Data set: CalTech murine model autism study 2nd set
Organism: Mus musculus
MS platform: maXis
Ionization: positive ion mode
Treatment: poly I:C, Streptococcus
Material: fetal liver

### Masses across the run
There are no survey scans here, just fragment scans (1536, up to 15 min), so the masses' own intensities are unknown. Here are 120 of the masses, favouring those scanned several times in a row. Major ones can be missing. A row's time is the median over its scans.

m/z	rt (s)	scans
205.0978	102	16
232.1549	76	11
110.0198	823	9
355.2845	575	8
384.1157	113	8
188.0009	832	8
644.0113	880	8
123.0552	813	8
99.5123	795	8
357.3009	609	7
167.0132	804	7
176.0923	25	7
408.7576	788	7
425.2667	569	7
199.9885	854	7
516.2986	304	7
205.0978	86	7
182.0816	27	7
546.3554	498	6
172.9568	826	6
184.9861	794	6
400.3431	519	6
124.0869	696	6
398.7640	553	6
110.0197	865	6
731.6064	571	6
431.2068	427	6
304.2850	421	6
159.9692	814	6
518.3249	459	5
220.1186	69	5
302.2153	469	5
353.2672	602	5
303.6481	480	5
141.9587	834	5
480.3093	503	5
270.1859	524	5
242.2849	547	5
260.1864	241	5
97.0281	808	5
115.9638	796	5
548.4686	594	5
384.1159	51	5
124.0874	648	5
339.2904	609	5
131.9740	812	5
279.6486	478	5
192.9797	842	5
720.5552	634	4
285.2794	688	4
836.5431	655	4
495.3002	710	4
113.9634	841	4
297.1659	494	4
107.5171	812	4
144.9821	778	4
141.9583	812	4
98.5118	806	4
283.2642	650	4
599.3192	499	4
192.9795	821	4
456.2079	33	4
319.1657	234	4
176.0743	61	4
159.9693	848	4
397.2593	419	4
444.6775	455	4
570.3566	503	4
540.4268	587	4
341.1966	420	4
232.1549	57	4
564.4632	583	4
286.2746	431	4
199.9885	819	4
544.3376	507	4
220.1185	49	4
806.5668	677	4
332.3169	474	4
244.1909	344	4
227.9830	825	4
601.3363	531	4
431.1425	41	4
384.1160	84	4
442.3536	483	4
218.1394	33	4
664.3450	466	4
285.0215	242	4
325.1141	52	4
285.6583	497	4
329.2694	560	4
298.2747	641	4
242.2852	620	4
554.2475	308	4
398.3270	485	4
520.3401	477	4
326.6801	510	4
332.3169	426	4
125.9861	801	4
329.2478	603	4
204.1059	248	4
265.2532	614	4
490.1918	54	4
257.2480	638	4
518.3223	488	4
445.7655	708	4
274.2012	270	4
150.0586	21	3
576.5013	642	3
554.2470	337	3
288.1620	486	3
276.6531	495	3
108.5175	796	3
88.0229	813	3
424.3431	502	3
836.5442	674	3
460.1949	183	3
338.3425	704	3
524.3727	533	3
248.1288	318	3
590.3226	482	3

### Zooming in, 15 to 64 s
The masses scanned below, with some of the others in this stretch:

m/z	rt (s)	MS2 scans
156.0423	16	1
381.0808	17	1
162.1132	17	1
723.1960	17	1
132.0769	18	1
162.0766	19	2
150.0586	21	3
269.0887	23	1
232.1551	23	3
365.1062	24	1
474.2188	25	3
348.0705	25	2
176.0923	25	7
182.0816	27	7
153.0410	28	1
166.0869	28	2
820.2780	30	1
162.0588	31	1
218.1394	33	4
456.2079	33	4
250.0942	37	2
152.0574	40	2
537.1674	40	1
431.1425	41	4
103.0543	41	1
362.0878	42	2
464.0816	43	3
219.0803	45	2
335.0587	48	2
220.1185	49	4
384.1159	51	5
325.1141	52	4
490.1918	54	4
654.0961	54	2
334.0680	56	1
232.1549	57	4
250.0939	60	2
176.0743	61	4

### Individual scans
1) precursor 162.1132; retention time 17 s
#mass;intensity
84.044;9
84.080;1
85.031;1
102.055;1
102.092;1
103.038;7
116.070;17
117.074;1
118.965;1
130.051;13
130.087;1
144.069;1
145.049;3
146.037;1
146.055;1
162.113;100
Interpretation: Composition C7H16NO3+; not identified further. (p = 0.99).
Assigned peaks: 84.044: C4H6NO+; 103.038: C4H7O3+ loss of C3H9N; 116.070: C5H10NO2+ loss of C2H6O; 162.113: C7H16NO3+ (precursor)

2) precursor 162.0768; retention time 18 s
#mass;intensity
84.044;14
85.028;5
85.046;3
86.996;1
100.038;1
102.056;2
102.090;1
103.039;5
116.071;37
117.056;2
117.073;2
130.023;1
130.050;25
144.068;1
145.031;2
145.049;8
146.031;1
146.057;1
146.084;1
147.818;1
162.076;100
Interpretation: Likely formula C6H11NO4 ([M+H]+, ion C6H12NO4+). (p = 0.99). Class: Carboxylic acids and derivatives.
Assigned peaks: 84.044: C4H6NO+ loss of C2H6O3; 85.028: C4H5O2+ loss of C2H7NO2; 102.056: C4H8NO2+ loss of C2H4O2; 103.039: C4H7O3+ loss of C2H5NO; 116.071: C5H10NO2+ loss of CH2O2; 130.050: C5H8NO3+ loss of CH4O; 145.049: C6H9O4+ loss of NH3; 162.076: C6H12NO4+ (precursor)

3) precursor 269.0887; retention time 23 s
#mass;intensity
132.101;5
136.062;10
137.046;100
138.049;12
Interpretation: Best structure, with high confidence: Inosine, O=c1nc[nH]c2c1ncn2C1OC(CO)C(O)C1O (C10H12N4O5, [M+H]+). (p = 0.90). Class: Purine nucleosides.
Candidates for C10H12N4O5 [M+H]+, with the chance of each: Inosine, O=c1nc[nH]c2c1ncn2C1OC(CO)C(O)C1O (0.90); none of these (0.10)
Assigned peaks: 136.062: C7H8N2O+•; 137.046: C5H5N4O+ (piece *n1cnc2c(=O)nc[nH]c21)

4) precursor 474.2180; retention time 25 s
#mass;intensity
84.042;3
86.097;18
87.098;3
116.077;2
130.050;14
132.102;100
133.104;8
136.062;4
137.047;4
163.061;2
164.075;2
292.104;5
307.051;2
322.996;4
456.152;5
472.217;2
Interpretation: Fragments with one fitting formula: 132.102 C6H14NO2+, 130.050 C5H8NO3+, 86.097 C5H12N+.

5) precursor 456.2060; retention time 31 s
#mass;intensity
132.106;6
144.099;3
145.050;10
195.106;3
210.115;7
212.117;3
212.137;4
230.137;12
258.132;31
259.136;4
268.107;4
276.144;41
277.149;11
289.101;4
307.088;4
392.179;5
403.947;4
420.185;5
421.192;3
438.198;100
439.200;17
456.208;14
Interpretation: Likely formula C18H33NO12 ([M+H]+, ion C18H34NO12+). (p = 0.92).
Assigned peaks: 145.050: C6H9O4+; 230.137: C11H20NO4+; 258.132: C12H20NO5+ loss of C6H14O7; 276.144: C12H22NO6+ loss of C6H12O6; 420.185: C18H30NO10+ loss of 2 H2O; 438.198: C18H32NO11+ loss of H2O; 456.208: C18H34NO12+ (precursor)

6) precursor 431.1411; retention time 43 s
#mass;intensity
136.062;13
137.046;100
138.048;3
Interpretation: Likely formula C16H22N4O10 ([M+H]+, ion C16H23N4O10+). (p = 0.99).
Assigned peaks: 136.062: C7H8N2O+•; 137.046: C5H5N4O+

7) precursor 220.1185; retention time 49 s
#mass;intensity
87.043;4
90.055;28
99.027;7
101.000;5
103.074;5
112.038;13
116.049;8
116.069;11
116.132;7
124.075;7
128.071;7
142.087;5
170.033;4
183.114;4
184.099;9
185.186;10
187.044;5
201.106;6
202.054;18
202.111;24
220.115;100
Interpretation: Fragments with one fitting formula: 142.087 C7H12NO2+, 90.055 C3H8NO2+, 87.043 C4H7O2+.

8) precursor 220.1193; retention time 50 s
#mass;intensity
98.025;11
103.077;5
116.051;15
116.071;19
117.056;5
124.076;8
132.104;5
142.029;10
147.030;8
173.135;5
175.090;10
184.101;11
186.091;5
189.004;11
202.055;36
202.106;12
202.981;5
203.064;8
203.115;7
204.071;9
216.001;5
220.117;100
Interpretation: Composition C9H18NO5+; not identified further. This scan alone may not settle the call.

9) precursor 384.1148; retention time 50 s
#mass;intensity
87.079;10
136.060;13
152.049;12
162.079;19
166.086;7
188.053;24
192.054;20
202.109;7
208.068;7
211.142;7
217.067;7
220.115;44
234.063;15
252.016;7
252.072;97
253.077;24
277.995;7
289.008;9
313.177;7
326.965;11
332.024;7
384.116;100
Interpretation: Likely S-N6-succinyladenosine, O=C(O)CC(Nc1ncnc2c1ncn2C1OC(CO)C(O)C1O)C(=O)O (C14H17N5O8, [M+H]+). (p = 0.79).
Candidates for C14H17N5O8 [M+H]+, with the chance of each: S-N6-succinyladenosine, O=C(O)CC(Nc1ncnc2c1ncn2C1OC(CO)C(O)C1O)C(=O)O (0.79); none of these (0.21)
Assigned peaks: 136.060: C4H10NO4+; 152.049: C11H6N+; 162.079: C9H10N2O+•; 166.086: C9H12NO2+; 188.053: C5H8N4O4+•; 192.054: C9H8N2O3+•; 202.109: C10H12N5+ loss of C4H6O8; 217.067: C4H13N2O8+ loss of C10H5N3; 234.063: C9H8N5O3+ loss of C5H10O5; 384.116: C14H18N5O8+ (precursor)

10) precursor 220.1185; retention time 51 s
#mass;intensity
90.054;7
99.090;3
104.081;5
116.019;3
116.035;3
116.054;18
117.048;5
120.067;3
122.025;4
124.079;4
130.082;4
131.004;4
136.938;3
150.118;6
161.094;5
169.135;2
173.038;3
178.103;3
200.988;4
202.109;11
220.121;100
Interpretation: Fragments with one fitting formula: 116.035 C4H6NO3+, 90.054 C3H8NO2+.

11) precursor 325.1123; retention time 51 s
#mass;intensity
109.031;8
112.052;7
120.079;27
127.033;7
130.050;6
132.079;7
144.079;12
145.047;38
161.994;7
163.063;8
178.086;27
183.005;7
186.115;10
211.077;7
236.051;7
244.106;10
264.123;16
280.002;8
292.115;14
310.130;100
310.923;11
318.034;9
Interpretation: Precursor loses C6H12O6 to 145.047. Fragments with one fitting formula: 130.050 C5H8NO3+.

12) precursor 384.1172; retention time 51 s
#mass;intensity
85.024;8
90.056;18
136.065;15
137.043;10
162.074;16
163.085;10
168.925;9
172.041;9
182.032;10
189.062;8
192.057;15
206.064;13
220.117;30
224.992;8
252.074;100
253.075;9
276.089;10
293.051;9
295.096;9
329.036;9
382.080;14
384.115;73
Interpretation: [M+H]+ of C14H17N5O8; probably S-N6-succinyladenosine, O=C(O)CC(Nc1ncnc2c1ncn2C1OC(CO)C(O)C1O)C(=O)O or a near isomer. (p = 0.74). Class: Purine nucleosides.
Candidates for C14H17N5O8 [M+H]+, with the chance of each: S-N6-succinyladenosine, O=C(O)CC(Nc1ncnc2c1ncn2C1OC(CO)C(O)C1O)C(=O)O (0.45); none of these (0.55)
Assigned peaks: 90.056: C3H8NO2+; 182.032: C7H6N2O4+•; 189.062: C5H9N4O4+ loss of C9H9NO4; 293.051: C11H9N4O6+ loss of C3H9NO2; 384.115: C14H18N5O8+ (precursor)

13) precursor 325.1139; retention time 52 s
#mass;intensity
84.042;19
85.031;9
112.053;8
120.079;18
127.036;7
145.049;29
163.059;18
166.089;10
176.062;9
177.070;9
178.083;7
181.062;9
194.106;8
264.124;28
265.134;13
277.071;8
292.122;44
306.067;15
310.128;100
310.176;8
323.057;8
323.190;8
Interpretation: Precursor loses C6H10O5 to 163.059, C6H12O6 to 145.049.

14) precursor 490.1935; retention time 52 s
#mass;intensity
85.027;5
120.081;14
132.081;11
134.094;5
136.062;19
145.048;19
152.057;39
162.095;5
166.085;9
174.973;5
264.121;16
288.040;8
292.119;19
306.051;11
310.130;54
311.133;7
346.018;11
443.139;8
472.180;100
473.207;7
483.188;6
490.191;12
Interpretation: Tentative composition C21H32NO12+. This scan alone may not settle the call. (p = 0.72).
Assigned peaks: 85.027: C4H5O2+; 120.081: C8H10N+; 132.081: C9H10N+; 264.121: C14H18NO4+; 292.119: C15H18NO5+ loss of C6H14O7; 346.018: C12H10O12+•; 472.180: C21H30NO11+ loss of H2O; 490.191: C21H32NO12+ (precursor)

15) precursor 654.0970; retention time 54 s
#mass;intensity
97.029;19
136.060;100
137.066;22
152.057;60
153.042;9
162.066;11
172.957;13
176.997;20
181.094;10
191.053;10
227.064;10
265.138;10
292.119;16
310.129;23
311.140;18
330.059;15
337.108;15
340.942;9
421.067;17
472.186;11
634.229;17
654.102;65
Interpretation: Fragments with one fitting formula: 97.029 C5H5O2+.

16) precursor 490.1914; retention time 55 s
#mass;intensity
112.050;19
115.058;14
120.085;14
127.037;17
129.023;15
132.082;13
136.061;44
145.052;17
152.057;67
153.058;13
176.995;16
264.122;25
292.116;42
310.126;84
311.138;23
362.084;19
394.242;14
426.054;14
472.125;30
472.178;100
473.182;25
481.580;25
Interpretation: Tentative composition C21H32NO12+. This scan alone may not settle the call.

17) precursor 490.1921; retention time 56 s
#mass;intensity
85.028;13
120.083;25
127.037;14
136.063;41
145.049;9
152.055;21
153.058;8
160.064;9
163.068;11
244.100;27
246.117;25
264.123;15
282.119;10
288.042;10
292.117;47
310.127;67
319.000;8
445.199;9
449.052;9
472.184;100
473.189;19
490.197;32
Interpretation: Tentative composition C21H32NO12+.

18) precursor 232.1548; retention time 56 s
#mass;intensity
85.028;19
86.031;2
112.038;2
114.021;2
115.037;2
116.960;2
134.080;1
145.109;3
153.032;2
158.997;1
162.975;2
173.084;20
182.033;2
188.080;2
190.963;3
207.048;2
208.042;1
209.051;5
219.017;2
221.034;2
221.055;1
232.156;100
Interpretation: Composition C11H22NO4+; not identified further.

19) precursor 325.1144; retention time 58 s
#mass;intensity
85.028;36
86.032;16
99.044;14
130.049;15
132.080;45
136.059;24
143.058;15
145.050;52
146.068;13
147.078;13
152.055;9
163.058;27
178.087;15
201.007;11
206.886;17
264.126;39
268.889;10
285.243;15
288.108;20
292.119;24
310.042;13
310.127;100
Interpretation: Precursor loses C6H12O6 to 145.050. Fragments with one fitting formula: 132.080 C9H10N+, 130.049 C5H8NO3+, 85.028 C4H5O2+.

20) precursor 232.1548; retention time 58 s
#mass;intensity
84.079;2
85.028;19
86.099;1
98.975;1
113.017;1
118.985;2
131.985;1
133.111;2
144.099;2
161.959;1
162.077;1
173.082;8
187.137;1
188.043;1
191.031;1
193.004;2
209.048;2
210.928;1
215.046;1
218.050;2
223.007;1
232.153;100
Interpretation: Composition C11H22NO4+; not identified further. (p = 0.99).
Assigned peaks: 85.028: C4H5O2+ loss of C7H17NO2; 173.082: C8H13O4+ loss of C3H9N; 232.153: C11H22NO4+ (precursor)

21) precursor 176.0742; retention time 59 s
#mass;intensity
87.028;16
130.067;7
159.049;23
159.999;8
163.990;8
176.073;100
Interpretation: Composition C7H14NO2S+; not identified further. This scan alone may not settle the call.

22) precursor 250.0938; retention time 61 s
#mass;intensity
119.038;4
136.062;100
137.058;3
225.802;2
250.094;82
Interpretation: Composition C10H12N5O3+; not identified further. (p = 1.00).
Assigned peaks: 136.062: C5H6N5+ loss of C5H6O3; 250.094: C10H12N5O3+ (precursor)

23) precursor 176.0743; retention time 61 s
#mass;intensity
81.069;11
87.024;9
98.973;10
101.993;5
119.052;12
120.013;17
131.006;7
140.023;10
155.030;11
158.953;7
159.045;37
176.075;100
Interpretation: Tentative composition C7H14NO2S+.

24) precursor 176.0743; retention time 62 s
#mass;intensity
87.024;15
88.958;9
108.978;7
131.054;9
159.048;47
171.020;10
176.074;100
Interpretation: Tentative composition C7H14NO2S+. This scan alone may not settle the call.

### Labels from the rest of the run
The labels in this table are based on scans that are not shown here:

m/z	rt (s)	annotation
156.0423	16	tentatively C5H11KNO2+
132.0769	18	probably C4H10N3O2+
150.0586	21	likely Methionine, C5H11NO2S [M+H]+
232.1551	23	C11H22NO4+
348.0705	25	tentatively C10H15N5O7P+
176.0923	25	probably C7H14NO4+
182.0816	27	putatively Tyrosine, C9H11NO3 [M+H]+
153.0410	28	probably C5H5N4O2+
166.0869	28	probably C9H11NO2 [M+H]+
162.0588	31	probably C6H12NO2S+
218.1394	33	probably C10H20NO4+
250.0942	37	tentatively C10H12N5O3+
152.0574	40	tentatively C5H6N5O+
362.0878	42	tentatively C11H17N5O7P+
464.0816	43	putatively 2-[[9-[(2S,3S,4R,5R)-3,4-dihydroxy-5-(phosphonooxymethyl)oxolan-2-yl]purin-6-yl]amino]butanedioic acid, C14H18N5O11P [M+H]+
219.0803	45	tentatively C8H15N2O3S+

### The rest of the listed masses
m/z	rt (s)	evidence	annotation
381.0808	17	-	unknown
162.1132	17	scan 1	C7H16NO3+
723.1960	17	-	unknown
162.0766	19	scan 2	probably C6H11NO4 [M+H]+
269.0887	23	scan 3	Inosine, C10H12N4O5 [M+H]+
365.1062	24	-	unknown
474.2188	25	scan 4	unknown
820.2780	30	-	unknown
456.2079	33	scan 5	probably C18H33NO12 [M+H]+
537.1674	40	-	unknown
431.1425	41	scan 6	probably C16H22N4O10 [M+H]+
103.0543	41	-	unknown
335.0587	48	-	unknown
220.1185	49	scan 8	probably C9H18NO5+
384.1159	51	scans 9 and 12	likely S-N6-succinyladenosine, C14H17N5O8 [M+H]+
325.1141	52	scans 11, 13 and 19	unknown
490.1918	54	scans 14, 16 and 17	tentatively C21H32NO12+
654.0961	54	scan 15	unknown
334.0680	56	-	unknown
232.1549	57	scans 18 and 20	probably C11H22NO4+
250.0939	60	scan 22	C10H12N5O3+
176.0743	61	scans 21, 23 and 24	probably C7H14NO2S+